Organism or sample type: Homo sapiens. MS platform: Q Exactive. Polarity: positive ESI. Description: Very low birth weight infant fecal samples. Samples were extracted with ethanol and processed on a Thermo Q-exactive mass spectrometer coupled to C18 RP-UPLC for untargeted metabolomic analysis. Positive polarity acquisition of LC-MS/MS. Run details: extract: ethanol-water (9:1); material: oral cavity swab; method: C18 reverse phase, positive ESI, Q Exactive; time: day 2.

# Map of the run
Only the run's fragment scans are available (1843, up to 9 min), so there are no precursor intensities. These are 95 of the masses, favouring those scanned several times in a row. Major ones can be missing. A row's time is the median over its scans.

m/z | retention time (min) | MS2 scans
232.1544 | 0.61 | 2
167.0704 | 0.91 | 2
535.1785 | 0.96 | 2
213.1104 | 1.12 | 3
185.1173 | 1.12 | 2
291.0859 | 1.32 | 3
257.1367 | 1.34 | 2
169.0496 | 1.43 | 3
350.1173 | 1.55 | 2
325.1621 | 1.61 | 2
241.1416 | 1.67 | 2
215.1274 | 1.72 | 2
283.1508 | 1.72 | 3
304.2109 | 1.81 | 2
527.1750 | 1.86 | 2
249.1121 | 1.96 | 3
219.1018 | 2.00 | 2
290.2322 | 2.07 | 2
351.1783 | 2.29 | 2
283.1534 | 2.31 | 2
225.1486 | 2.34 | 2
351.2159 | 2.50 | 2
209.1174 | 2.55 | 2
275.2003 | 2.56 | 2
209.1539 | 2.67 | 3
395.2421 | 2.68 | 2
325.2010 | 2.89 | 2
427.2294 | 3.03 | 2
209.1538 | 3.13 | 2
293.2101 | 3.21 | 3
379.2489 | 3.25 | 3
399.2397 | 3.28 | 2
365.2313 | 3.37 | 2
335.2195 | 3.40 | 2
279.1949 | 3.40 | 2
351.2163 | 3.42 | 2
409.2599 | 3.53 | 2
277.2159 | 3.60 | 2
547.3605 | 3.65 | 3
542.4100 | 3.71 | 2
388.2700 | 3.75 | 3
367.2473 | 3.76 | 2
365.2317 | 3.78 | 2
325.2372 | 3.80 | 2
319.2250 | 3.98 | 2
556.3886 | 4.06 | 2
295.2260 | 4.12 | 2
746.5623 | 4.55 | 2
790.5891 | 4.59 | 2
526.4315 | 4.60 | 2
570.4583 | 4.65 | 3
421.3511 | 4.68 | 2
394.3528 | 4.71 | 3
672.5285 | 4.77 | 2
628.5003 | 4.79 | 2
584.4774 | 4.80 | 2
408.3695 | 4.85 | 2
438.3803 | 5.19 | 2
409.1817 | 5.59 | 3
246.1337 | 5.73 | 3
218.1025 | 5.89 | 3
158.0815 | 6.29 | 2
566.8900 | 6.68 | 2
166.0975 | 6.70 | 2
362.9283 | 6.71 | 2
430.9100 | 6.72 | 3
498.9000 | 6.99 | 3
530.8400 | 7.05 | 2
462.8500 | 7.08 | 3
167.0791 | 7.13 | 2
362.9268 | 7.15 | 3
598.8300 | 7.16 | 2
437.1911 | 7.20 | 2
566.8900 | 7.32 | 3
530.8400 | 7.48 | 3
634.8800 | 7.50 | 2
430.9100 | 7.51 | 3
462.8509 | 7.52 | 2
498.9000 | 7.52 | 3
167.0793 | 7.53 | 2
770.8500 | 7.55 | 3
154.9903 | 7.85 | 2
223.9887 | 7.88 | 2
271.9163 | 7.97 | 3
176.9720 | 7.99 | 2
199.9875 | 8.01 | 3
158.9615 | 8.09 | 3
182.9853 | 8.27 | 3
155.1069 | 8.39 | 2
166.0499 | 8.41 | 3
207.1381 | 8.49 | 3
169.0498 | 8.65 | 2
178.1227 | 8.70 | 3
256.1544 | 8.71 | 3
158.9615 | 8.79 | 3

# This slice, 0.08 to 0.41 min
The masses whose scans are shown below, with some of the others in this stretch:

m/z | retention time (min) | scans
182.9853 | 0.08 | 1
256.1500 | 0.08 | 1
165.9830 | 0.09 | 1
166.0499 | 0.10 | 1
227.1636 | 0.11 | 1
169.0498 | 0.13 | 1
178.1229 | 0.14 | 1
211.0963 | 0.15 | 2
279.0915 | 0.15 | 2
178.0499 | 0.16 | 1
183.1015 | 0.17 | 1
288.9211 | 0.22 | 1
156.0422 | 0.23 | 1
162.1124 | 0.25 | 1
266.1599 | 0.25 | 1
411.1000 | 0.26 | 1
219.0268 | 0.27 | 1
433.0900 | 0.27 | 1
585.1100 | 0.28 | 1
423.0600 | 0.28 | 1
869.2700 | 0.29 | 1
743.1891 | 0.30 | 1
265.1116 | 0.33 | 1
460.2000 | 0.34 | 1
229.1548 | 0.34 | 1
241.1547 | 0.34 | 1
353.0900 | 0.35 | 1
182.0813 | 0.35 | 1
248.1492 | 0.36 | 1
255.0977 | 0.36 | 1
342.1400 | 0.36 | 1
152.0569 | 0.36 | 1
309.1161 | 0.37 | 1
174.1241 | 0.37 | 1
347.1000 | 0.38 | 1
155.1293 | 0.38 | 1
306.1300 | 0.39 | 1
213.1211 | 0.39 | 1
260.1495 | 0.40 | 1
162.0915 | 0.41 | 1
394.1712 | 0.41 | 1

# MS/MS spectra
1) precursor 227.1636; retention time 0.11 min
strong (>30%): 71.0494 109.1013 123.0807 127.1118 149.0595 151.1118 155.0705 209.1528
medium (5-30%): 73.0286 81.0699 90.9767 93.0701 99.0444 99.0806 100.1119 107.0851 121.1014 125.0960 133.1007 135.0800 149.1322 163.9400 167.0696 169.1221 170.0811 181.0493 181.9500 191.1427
Likely formula C13H22O3 ([M+H]+, ion C13H23O3+). Estimated probability 0.90.
Fragment ions:
209.1528 C13H21O2+ (H2O lost)
191.1427 C13H19O+ (2 H2O lost)
169.1221 C10H17O2+ (C3H6O lost)
155.0705 C8H11O3+ (C5H12 lost)
151.1118 C10H15O+ (C3H8O2 lost)
149.1322 C11H17+ (C2H6O3 lost)
133.1007 C10H13+
127.1118 C8H15O+
125.0960 C8H13O+
121.1014 C9H13+
109.1013 C8H13+
107.0851 C8H11+
99.0806 C6H11O+
99.0444 C5H7O2+
93.0701 C7H9+
81.0699 C6H9+
73.0286 C3H5O2+
71.0494 C4H7O+

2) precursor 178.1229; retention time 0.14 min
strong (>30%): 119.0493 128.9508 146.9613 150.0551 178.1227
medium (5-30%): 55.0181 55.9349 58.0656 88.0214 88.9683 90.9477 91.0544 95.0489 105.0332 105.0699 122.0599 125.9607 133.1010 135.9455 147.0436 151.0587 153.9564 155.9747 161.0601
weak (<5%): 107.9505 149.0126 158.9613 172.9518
Likely formula C11H15NO ([M+H]+, ion C11H16NO+). Some main peaks are unassigned, so the spectrum may be mixed.

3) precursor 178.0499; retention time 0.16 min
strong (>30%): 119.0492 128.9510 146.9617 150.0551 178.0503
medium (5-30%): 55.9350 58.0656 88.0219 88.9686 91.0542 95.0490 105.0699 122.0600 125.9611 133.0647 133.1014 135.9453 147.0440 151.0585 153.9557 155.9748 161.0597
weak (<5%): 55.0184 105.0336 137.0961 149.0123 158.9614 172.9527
Ion formula probably C9H8NO3+.

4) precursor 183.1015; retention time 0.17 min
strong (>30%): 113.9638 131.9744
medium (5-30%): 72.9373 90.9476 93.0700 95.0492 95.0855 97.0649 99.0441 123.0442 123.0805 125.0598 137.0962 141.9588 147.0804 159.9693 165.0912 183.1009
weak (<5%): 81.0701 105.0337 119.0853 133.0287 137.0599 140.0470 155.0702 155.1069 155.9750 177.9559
Likely formula C10H14O3 ([M+H]+, ion C10H15O3+). Some main peaks are unassigned, so the spectrum may be mixed.

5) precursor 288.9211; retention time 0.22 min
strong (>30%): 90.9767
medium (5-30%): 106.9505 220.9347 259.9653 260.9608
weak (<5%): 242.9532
Reads as inorganic or metal-containing ion. Estimated probability 0.80.

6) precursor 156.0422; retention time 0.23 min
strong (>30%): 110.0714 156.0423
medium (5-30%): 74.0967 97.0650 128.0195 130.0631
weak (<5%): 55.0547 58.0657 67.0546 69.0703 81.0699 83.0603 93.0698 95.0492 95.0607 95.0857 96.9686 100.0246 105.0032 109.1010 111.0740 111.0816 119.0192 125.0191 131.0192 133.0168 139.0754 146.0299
Ion formula probably C3H11NO4P+. The call may need more than this one scan.

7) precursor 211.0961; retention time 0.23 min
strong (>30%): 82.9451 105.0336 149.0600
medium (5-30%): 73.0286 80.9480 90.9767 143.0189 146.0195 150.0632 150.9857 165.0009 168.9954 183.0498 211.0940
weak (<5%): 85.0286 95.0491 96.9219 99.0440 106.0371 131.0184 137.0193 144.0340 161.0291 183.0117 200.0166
Likely formula C11H14O4 ([M+H]+, ion C11H15O4+). Estimated probability 0.79.
Fragment ions:
149.0600 C9H9O2+ (C2H6O2 lost)
105.0336 C7H5O+
73.0286 C3H5O2+
Structure candidates for C11H14O4 [M+H]+, most likely first:
2-(2-Hydroxyethoxy)ethyl benzoate, O=C(OCCOCCO)c1ccccc1, p=14%
other, p=86%

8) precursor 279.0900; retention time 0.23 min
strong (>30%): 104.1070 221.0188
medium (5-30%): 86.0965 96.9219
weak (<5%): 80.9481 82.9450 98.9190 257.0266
Low-mass fragments fit 86.0965 C5H12N+. Formula: undetermined. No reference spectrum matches.

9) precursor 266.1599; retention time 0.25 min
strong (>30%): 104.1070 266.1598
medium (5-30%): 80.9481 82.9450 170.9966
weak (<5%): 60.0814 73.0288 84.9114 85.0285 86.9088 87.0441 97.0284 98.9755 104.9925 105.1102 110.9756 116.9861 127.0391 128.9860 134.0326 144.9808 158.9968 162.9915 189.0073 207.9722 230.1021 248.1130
Likely formula C11H24NO6 ([M]+, ion C11H24NO6+). A better scan would help confirm this. Estimated probability 0.74.
Fragment ions:
266.1598 precursor
104.1070 C5H14NO+
87.0441 C4H7O2+
85.0285 C4H5O2+
Structure candidates, most likely first:
C[N+](C)(C)CCOC1OC(CO)C(O)C(O)C1O as [M]+, p=28%
5-aminopentyl beta-mannopyranoside, NCCCCCOC1OC(CO)C(O)C(O)C1O as [M+H]+, p=4%
other, p=68%

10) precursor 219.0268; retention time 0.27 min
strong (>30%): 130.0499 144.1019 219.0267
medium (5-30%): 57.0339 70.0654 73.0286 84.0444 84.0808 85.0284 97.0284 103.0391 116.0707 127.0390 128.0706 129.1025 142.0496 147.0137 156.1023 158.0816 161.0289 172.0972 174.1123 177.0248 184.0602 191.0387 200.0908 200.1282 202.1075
Low-mass fragments fit 142.0496 C6H8NO3+, 130.0499 C5H8NO3+, 85.0284 C4H5O2+, 84.0444 C4H6NO+, 73.0286 C3H5O2+, 70.0654 C4H8N+, 57.0339 C3H5O+. Formula: undetermined. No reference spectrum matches.

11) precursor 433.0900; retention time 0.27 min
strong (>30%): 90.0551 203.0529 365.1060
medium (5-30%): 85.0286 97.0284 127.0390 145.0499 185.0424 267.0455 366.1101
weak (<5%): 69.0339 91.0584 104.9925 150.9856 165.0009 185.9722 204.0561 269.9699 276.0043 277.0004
Low-mass fragments fit 90.0551 C3H8NO2+, 85.0286 C4H5O2+. Formula: undetermined. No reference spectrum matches.

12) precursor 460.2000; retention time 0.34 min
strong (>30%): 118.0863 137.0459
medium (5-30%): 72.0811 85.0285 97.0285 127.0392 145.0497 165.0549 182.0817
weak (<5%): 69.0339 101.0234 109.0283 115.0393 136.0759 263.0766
Low-mass fragments fit 127.0392 C6H7O3+, 118.0863 C5H12NO2+, 85.0285 C4H5O2+, 72.0811 C4H10N+. Formula: undetermined. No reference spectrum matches.

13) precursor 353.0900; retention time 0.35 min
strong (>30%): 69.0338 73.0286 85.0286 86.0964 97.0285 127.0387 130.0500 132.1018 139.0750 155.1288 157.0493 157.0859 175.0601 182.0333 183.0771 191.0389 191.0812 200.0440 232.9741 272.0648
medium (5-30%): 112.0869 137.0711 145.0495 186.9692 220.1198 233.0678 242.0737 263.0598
Low-mass fragments fit 137.0711 C7H9N2O+, 130.0500 C5H8NO3+, 112.0869 C5H10N3+, 86.0964 C5H12N+, 85.0286 C4H5O2+, 73.0286 C3H5O2+, 69.0338 C4H5O+. Formula: undetermined. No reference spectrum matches.

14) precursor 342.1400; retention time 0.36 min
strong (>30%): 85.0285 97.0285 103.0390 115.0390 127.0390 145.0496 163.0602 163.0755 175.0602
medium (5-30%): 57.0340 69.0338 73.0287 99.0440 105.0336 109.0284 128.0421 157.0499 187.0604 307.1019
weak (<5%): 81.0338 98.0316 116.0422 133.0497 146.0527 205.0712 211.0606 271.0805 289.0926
Likely formula C12H20O10 ([M+NH4]+, ion C12H24NO10+). Estimated probability 0.96.
Fragment ions:
307.1019 C12H19O9+ (H2O + NH3 lost)
289.0926 C12H17O8+ (2 H2O + NH3 lost)
271.0805 C12H15O7+
211.0606 C10H11O5+
205.0712 C8H13O6+
187.0604 C8H11O5+
175.0602 C7H11O5+
163.0755 C10H11O2+
163.0602 C6H11O5+
157.0499 C7H9O4+
145.0496 C6H9O4+
133.0497 C5H9O4+
127.0390 C6H7O3+
115.0390 C5H7O3+
109.0284 C6H5O2+
105.0336 C7H5O+
103.0390 C4H7O3+
99.0440 C5H7O2+
97.0285 C5H5O2+
85.0285 C4H5O2+
81.0338 C5H5O+
73.0287 C3H5O2+
69.0338 C4H5O+
57.0340 C3H5O+

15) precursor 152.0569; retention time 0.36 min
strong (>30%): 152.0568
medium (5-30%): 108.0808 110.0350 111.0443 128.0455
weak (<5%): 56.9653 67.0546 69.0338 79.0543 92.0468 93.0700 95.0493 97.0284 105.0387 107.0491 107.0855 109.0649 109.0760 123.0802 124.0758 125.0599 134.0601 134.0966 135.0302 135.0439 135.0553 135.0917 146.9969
Ion formula probably C5H6N5O+.

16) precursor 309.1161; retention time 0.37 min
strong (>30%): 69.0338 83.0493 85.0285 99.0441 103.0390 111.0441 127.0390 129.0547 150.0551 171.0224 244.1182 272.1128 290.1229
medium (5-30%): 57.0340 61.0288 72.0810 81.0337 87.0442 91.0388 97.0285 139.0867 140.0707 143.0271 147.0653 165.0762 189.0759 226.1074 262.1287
Composition C12H21O9+; not identified further. Estimated probability 0.98.
Fragment ions:
189.0759 C8H13O5+
165.0762 C6H13O5+
147.0653 C6H11O4+
129.0547 C6H9O3+
127.0390 C6H7O3+
111.0441 C6H7O2+
103.0390 C4H7O3+
99.0441 C5H7O2+
97.0285 C5H5O2+
91.0388 C3H7O3+
87.0442 C4H7O2+
85.0285 C4H5O2+
83.0493 C5H7O+
81.0337 C5H5O+
69.0338 C4H5O+
61.0288 C2H5O2+
57.0340 C3H5O+

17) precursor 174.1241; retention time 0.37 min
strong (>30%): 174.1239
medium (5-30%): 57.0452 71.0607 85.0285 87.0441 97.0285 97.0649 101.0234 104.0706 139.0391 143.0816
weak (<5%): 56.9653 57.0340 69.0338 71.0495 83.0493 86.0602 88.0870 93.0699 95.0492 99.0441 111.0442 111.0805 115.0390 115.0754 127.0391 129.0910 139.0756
Likely formula C7H15N3O2 ([M+H]+, ion C7H16N3O2+). A better scan would help confirm this. Estimated probability 0.87.
Fragment ions:
174.1239 precursor
143.0816 C6H11N2O2+ (CH5N lost)
115.0754 C6H11O2+ (CH5N3 lost)
104.0706 C4H10NO2+ (C3H6N2 lost)
99.0441 C5H7O2+ (C2H9N3 lost)
97.0649 C6H9O+ (CH7N3O lost)
95.0492 C6H7O+
88.0870 C3H10N3+ (C4H6O2 lost)
87.0441 C4H7O2+ (C3H9N3 lost)
86.0602 C4H8NO+ (C3H8N2O lost)
85.0285 C4H5O2+ (C3H11N3 lost)
83.0493 C5H7O+ (C2H9N3O lost)
71.0607 C3H7N2+
71.0495 C4H7O+
69.0338 C4H5O+
57.0452 C2H5N2+
57.0340 C3H5O+
Structure candidates for C7H15N3O2 [M+H]+, most likely first:
CN=C(NC)NCCCC(=O)O (in silico), p=20%
other, p=80%

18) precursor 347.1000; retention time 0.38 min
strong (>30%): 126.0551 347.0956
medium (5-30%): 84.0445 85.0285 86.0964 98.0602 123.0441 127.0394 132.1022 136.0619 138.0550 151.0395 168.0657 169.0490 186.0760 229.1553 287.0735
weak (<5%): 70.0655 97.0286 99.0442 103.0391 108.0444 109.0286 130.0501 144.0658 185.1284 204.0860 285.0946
Low-mass fragments fit 168.0657 C8H10NO3+, 144.0658 C6H10NO3+, 132.1022 C6H14NO2+, 130.0501 C5H8NO3+, 127.0394 C6H7O3+, 126.0551 C6H8NO2+, 109.0286 C6H5O2+, 103.0391 C4H7O3+, 99.0442 C5H7O2+, 98.0602 C5H8NO+, 97.0286 C5H5O2+, 86.0964 C5H12N+, 85.0285 C4H5O2+, 84.0445 C4H6NO+, 70.0655 C4H8N+. Formula: undetermined. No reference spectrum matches.

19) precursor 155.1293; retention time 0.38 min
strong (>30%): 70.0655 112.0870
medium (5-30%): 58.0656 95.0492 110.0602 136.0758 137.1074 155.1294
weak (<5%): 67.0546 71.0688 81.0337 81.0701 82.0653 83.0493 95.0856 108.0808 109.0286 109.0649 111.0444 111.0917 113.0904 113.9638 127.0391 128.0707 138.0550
Likely formula C7H14N4 ([M+H]+, ion C7H15N4+). Estimated probability 0.86.
Fragment ions:
155.1294 precursor
112.0870 C5H10N3+ (C2H5N lost)
70.0655 C4H8N+ (C3H7N3 lost)
58.0656 C3H8N+ (C4H7N3 lost)

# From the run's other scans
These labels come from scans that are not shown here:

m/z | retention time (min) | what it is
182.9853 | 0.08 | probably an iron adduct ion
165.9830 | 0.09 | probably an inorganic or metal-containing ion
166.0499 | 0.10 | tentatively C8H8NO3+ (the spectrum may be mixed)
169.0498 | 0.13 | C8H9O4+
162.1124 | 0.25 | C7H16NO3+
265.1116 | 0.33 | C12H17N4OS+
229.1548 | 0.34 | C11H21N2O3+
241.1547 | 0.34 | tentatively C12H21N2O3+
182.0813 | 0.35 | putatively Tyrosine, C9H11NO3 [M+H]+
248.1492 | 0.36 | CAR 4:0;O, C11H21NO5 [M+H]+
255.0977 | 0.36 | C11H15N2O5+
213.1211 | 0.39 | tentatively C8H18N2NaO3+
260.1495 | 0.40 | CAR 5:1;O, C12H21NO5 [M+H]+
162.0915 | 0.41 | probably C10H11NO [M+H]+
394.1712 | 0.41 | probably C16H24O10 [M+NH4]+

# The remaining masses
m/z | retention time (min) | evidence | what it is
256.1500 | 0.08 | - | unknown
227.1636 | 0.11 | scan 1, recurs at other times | probably C13H22O3 [M+H]+ (perhaps background, or a peak's tail)
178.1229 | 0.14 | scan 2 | probably C11H15NO [M+H]+ (the spectrum may be mixed)
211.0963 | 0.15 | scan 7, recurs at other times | probably C11H14O4 [M+H]+ (perhaps background, or a peak's tail)
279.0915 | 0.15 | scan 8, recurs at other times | unknown (perhaps background, or a peak's tail)
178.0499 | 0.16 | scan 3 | tentatively C9H8NO3+
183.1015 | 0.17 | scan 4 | probably C10H14O3 [M+H]+ (the spectrum may be mixed)
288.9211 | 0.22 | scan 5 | probably an inorganic or metal-containing ion
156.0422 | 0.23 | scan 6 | tentatively C3H11NO4P+
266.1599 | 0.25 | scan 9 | probably C11H24NO6 [M]+
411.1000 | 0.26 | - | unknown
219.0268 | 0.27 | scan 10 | unknown
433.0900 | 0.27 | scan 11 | unknown
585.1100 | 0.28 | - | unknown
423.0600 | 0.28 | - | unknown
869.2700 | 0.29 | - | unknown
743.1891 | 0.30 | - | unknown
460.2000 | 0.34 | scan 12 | unknown
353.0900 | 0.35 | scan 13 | unknown
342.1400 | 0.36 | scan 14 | probably C12H20O10 [M+NH4]+
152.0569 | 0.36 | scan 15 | tentatively C5H6N5O+
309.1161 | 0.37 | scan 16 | C12H21O9+
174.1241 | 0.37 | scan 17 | probably C7H15N3O2 [M+H]+
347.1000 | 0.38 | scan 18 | unknown
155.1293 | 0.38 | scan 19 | probably C7H14N4 [M+H]+
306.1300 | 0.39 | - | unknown